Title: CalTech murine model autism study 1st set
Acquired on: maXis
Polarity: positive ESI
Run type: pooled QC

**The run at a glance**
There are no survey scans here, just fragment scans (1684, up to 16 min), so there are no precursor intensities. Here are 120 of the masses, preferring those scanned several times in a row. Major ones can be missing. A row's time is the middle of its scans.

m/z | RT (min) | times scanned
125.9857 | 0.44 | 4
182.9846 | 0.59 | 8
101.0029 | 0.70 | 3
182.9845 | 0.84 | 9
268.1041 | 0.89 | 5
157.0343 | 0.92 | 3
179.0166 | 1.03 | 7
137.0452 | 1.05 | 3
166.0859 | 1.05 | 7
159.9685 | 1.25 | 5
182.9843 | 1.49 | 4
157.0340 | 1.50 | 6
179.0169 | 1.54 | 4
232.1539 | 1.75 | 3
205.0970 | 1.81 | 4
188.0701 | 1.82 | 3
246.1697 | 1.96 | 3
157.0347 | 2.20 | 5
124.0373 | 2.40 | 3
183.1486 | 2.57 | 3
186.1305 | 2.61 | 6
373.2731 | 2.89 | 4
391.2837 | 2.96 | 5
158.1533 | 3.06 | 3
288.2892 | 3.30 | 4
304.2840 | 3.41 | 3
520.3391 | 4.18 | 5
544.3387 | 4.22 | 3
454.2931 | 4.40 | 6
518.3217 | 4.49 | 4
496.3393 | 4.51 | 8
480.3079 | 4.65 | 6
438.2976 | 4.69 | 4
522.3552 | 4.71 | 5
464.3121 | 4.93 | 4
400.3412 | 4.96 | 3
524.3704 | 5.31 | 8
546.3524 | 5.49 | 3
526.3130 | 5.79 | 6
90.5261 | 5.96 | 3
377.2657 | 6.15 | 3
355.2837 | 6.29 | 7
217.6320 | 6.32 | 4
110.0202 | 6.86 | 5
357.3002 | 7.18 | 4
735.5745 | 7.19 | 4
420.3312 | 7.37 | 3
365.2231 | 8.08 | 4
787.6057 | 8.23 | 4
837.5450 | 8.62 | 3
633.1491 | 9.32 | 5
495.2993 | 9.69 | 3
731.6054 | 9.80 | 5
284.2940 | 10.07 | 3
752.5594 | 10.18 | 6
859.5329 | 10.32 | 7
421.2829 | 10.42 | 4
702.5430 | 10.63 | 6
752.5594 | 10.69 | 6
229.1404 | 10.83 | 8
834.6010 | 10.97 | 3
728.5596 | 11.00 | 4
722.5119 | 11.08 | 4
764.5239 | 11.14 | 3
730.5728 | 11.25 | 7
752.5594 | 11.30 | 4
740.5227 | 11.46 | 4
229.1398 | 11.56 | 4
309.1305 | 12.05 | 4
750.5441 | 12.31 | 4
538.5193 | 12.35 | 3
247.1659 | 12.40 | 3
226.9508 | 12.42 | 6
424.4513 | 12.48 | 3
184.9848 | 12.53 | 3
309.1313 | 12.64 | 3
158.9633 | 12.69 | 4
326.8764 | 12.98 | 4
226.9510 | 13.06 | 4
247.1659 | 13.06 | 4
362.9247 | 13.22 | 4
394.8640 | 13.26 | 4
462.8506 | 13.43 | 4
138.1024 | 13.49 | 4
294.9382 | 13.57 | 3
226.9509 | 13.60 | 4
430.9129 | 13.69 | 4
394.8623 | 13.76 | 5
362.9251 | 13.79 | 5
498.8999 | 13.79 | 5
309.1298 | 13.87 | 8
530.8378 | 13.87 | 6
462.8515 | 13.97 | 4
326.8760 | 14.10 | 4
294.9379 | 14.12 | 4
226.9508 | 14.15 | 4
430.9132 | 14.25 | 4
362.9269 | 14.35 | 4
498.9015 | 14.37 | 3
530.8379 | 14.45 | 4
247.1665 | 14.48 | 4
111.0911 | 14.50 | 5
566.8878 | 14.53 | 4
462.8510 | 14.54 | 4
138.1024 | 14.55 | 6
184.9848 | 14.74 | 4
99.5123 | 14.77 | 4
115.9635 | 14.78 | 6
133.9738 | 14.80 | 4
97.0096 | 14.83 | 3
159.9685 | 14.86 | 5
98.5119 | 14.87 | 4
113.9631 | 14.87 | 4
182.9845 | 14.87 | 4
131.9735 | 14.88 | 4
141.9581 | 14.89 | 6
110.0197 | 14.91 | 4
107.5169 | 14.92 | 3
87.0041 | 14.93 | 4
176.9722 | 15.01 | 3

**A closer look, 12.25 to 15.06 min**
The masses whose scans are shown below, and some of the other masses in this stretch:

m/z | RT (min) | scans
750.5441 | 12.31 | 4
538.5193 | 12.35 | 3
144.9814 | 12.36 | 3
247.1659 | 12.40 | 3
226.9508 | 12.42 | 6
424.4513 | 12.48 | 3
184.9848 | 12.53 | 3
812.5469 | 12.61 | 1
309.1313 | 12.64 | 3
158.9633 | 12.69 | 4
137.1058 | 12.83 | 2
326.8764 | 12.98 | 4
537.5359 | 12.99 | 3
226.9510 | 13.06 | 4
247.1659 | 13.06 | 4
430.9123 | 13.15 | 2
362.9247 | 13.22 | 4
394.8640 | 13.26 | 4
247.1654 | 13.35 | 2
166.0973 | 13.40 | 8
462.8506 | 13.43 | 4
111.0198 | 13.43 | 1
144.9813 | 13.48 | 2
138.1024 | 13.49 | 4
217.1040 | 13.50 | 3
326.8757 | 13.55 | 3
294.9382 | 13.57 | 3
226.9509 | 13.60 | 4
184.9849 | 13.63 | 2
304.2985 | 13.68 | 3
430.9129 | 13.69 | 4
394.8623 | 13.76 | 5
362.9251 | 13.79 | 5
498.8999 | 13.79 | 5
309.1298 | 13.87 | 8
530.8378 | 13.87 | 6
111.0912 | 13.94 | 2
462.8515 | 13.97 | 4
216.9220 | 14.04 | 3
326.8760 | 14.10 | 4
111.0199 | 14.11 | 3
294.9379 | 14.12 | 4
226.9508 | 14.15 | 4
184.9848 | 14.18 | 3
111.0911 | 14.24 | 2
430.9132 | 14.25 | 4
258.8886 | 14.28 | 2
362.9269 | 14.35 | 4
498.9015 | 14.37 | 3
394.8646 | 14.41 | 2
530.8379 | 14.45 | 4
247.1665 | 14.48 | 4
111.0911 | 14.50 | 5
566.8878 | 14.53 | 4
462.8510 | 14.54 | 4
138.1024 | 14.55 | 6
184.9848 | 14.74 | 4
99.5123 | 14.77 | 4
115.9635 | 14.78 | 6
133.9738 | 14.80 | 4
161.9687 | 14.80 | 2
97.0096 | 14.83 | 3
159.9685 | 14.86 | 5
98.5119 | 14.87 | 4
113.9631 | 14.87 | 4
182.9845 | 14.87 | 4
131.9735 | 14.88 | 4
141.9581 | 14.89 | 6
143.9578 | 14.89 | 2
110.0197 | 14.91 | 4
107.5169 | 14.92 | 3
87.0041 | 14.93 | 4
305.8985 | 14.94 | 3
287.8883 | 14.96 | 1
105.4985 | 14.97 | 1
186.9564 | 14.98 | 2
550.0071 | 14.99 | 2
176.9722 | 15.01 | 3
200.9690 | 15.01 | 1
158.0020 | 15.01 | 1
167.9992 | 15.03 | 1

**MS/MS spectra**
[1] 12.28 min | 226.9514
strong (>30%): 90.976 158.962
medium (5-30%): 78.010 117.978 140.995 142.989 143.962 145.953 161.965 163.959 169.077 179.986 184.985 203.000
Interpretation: Reads as salt cluster ion. A better scan would help confirm this.

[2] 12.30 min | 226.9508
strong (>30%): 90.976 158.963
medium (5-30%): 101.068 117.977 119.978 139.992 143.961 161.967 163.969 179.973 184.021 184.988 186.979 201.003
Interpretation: Reads as salt cluster ion. A better scan would help confirm this.

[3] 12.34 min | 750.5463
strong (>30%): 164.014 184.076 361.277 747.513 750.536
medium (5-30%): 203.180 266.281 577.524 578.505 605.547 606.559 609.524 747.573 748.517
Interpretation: Best ion formula, uncertain: C43H77NO7P+. A better scan would help confirm this.
Annotated peaks: 184.076 C12H10NO+; 203.180 C15H23+; 266.281 C18H36N+; 361.277 C26H35N+•; 577.524 C40H67NO+•; 605.547 C39H73O4+ (C4H4NO3P lost); 606.559 C42H72NO+ (CH5O6P lost); 609.524 C41H69O3+ (C2H8NO4P lost); 750.536 C43H77NO7P+ (precursor)

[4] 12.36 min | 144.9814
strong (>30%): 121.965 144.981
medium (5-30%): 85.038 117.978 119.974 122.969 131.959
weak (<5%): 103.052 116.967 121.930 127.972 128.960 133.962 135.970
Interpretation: Reads as inorganic or metal-containing ion.

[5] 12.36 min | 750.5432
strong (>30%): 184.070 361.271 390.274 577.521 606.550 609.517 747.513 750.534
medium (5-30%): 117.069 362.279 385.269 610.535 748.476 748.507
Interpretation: By mass alone: 117.069 C9H9+. Formula: undetermined. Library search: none.

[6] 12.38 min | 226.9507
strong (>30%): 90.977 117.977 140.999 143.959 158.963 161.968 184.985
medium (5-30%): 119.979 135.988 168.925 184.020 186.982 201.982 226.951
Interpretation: Reads as salt cluster ion.

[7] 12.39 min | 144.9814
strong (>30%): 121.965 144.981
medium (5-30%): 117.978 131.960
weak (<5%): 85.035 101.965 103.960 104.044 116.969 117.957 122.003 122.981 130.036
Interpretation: Reads as inorganic or metal-containing ion.

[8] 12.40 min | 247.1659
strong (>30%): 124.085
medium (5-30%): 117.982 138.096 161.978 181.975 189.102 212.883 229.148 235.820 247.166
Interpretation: Ion formula C12H19N6+; adduct and structure open. A better scan would help confirm this.
Annotated peaks: 124.085 C6H10N3+ (C6H9N3 lost); 247.166 C12H19N6+ (precursor)

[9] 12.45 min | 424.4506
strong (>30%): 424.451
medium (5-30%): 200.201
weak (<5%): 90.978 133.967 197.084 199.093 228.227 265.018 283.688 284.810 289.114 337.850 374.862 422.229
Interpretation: Best ion formula, uncertain: C28H58NO+.

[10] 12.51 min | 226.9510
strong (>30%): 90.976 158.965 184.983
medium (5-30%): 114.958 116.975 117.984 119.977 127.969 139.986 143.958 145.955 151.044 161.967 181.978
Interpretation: Reads as salt cluster ion. A better scan would help confirm this.

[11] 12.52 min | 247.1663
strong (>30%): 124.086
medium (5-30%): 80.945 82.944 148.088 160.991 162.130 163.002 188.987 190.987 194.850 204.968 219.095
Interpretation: Best ion formula, uncertain: C12H19N6+. A better scan would help confirm this.
Annotated peaks: 124.086 C6H10N3+ (C6H9N3 lost); 148.088 C8H10N3+ (C4H9N3 lost)

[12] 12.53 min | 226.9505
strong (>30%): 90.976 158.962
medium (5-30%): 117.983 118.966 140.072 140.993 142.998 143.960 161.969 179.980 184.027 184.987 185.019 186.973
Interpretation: Reads as salt cluster ion.

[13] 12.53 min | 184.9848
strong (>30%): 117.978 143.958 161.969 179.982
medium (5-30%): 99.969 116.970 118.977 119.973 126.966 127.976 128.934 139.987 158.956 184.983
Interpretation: Reads as inorganic or metal-containing ion.

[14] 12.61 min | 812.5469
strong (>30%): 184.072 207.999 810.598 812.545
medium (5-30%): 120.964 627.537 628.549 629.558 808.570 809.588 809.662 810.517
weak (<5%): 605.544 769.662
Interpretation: Ion C44H79NO10P+, likely [M+H]+ of C44H78NO10P; structure open. Likely class: Glycerophospholipids.
Annotated peaks: 184.072 C5H15NO4P+; 207.999 C5H7NO6P+; 628.549 C37H74NO6+ (C7H5O4P lost); 812.545 C44H79NO10P+ (precursor)

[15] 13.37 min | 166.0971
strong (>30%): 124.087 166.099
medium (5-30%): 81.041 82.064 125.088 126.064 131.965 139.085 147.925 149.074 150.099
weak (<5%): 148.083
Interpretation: Mass differences fit C2H2O to 124.087. By mass alone: 82.064 C5H8N+. Ranked ion formulas (unconfirmed): C8H12N3O+, score 0.41. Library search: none.

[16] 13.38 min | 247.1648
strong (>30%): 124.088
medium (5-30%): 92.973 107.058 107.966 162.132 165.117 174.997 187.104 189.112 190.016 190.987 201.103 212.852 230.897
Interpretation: Best ion formula, uncertain: C11H23N2O4+.
Annotated peaks: 189.112 C9H17O4+ (C2H6N2 lost)

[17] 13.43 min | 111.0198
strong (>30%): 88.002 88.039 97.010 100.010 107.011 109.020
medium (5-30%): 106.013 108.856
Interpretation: Best ion formula, uncertain: C2H8O3P+. A better scan would help confirm this.

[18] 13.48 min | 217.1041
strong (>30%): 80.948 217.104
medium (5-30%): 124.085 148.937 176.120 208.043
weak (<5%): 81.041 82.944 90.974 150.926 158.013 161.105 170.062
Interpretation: Reads as inorganic or metal-containing ion. A better scan would help confirm this.

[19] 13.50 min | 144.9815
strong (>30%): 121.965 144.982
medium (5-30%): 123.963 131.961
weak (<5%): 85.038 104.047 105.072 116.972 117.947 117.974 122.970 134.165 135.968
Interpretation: Reads as inorganic or metal-containing ion.

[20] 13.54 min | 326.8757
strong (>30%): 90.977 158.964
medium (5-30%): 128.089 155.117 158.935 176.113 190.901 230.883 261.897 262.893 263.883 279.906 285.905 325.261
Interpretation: Reads as inorganic or metal-containing ion. A better scan would help confirm this.

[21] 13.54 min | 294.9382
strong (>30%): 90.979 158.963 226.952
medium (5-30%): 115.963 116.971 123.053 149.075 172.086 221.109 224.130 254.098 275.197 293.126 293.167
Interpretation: Reads as salt cluster ion.

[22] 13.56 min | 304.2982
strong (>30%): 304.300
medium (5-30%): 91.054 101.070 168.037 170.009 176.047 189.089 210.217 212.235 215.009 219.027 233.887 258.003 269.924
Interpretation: Ion formula C21H38N+; adduct and structure open.

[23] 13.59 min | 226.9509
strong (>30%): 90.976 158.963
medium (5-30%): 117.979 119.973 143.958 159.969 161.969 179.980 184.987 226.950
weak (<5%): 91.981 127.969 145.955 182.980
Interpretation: Reads as salt cluster ion.

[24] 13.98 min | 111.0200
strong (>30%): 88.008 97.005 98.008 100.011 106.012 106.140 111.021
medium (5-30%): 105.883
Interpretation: Ion formula C2H8O3P+; adduct and structure open. A better scan would help confirm this.

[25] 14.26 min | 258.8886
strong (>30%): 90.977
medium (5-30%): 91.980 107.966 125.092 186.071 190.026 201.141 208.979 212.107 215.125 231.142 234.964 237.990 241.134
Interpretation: Likely salt cluster ion: CH5O4Cl2Na3K+. A better scan would help confirm this.

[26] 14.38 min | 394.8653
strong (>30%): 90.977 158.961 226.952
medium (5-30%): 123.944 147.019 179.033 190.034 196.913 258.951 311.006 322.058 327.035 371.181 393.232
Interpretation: Reads as inorganic or metal-containing ion.

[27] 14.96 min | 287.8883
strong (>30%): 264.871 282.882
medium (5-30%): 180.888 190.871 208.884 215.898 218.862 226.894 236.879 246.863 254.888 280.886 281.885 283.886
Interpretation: Reads as inorganic or metal-containing ion.

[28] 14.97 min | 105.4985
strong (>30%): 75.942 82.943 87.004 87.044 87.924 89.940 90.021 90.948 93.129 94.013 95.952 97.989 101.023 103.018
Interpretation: Formula: undetermined. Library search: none.

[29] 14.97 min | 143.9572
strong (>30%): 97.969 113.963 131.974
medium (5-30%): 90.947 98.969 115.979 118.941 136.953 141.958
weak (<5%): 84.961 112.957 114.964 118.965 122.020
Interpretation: Reads as inorganic or metal-containing ion.

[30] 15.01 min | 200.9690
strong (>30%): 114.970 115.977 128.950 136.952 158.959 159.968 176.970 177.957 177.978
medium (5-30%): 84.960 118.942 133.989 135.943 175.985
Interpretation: Reads as inorganic or metal-containing ion.

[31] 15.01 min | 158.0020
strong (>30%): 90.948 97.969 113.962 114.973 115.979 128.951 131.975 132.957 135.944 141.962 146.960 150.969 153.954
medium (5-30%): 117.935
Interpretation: Reads as inorganic or metal-containing ion.

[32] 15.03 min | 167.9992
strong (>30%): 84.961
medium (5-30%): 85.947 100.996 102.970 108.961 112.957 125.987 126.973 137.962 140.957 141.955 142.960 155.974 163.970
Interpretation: Reads as inorganic or metal-containing ion. A better scan would help confirm this.

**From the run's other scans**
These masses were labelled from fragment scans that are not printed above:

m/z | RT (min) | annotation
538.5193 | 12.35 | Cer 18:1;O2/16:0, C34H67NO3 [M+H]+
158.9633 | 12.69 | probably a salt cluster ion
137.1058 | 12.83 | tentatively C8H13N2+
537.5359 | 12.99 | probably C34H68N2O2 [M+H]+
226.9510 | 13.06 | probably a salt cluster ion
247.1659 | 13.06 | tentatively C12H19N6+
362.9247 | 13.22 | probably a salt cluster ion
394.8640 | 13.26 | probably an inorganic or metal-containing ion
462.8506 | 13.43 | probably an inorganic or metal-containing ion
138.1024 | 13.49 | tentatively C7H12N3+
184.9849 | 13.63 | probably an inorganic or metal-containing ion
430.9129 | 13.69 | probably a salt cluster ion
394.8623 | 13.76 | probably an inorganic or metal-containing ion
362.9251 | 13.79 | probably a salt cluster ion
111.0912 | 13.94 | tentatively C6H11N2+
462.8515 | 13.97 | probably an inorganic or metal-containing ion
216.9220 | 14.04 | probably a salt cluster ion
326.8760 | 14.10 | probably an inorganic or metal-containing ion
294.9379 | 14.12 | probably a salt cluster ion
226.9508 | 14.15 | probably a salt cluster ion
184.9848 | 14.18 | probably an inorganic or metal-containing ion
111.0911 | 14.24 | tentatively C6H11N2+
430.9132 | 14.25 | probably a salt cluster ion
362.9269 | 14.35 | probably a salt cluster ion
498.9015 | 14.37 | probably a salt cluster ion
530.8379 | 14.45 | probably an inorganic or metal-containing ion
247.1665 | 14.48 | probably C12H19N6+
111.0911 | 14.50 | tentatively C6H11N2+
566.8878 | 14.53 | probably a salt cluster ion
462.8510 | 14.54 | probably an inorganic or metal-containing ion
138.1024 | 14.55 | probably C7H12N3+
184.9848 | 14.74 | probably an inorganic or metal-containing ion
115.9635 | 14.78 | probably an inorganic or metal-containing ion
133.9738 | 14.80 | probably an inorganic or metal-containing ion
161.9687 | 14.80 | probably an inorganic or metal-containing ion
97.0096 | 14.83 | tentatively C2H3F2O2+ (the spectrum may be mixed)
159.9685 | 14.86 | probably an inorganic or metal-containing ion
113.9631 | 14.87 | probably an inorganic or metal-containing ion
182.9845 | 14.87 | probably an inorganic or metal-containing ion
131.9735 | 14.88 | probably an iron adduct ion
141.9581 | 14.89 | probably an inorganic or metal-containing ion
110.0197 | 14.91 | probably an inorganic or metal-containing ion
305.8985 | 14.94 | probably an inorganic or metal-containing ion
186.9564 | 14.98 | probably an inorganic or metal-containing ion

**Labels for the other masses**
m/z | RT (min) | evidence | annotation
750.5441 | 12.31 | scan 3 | tentatively C43H77NO7P+
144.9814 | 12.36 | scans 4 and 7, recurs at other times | probably an inorganic or metal-containing ion (perhaps background, or a peak's tail)
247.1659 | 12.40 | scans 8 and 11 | probably C12H19N6+
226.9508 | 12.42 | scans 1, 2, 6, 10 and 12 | probably a salt cluster ion
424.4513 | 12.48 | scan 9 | tentatively C28H58NO+
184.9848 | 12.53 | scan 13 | probably an inorganic or metal-containing ion
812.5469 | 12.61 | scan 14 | probably C44H78NO10P [M+H]+
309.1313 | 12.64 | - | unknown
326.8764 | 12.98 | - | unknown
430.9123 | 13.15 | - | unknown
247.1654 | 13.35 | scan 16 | tentatively C11H23N2O4+
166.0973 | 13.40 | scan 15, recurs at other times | unknown (perhaps background, or a peak's tail)
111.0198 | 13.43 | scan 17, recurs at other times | tentatively C2H8O3P+ (perhaps background, or a peak's tail)
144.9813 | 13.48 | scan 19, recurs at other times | probably an inorganic or metal-containing ion (perhaps background, or a peak's tail)
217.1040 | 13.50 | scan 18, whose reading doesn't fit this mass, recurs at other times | unknown (perhaps background, or a peak's tail)
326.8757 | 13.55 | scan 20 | probably an inorganic or metal-containing ion
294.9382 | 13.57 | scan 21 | probably a salt cluster ion
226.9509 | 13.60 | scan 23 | probably a salt cluster ion
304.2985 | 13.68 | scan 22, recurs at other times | probably C21H38N+ (perhaps background, or a peak's tail)
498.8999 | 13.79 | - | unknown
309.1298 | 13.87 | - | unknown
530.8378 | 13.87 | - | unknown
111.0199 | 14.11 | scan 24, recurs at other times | probably C2H8O3P+ (perhaps background, or a peak's tail)
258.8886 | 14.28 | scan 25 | probably a salt cluster ion
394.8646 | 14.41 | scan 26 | probably an inorganic or metal-containing ion
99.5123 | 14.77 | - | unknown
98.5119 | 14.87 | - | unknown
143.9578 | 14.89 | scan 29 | probably an inorganic or metal-containing ion
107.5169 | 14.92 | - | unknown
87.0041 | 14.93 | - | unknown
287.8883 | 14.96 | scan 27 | probably an inorganic or metal-containing ion
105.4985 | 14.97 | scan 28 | unknown
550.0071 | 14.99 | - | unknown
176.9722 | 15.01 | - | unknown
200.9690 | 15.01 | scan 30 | probably an inorganic or metal-containing ion
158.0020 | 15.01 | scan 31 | probably an inorganic or metal-containing ion
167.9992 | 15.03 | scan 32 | probably an inorganic or metal-containing ion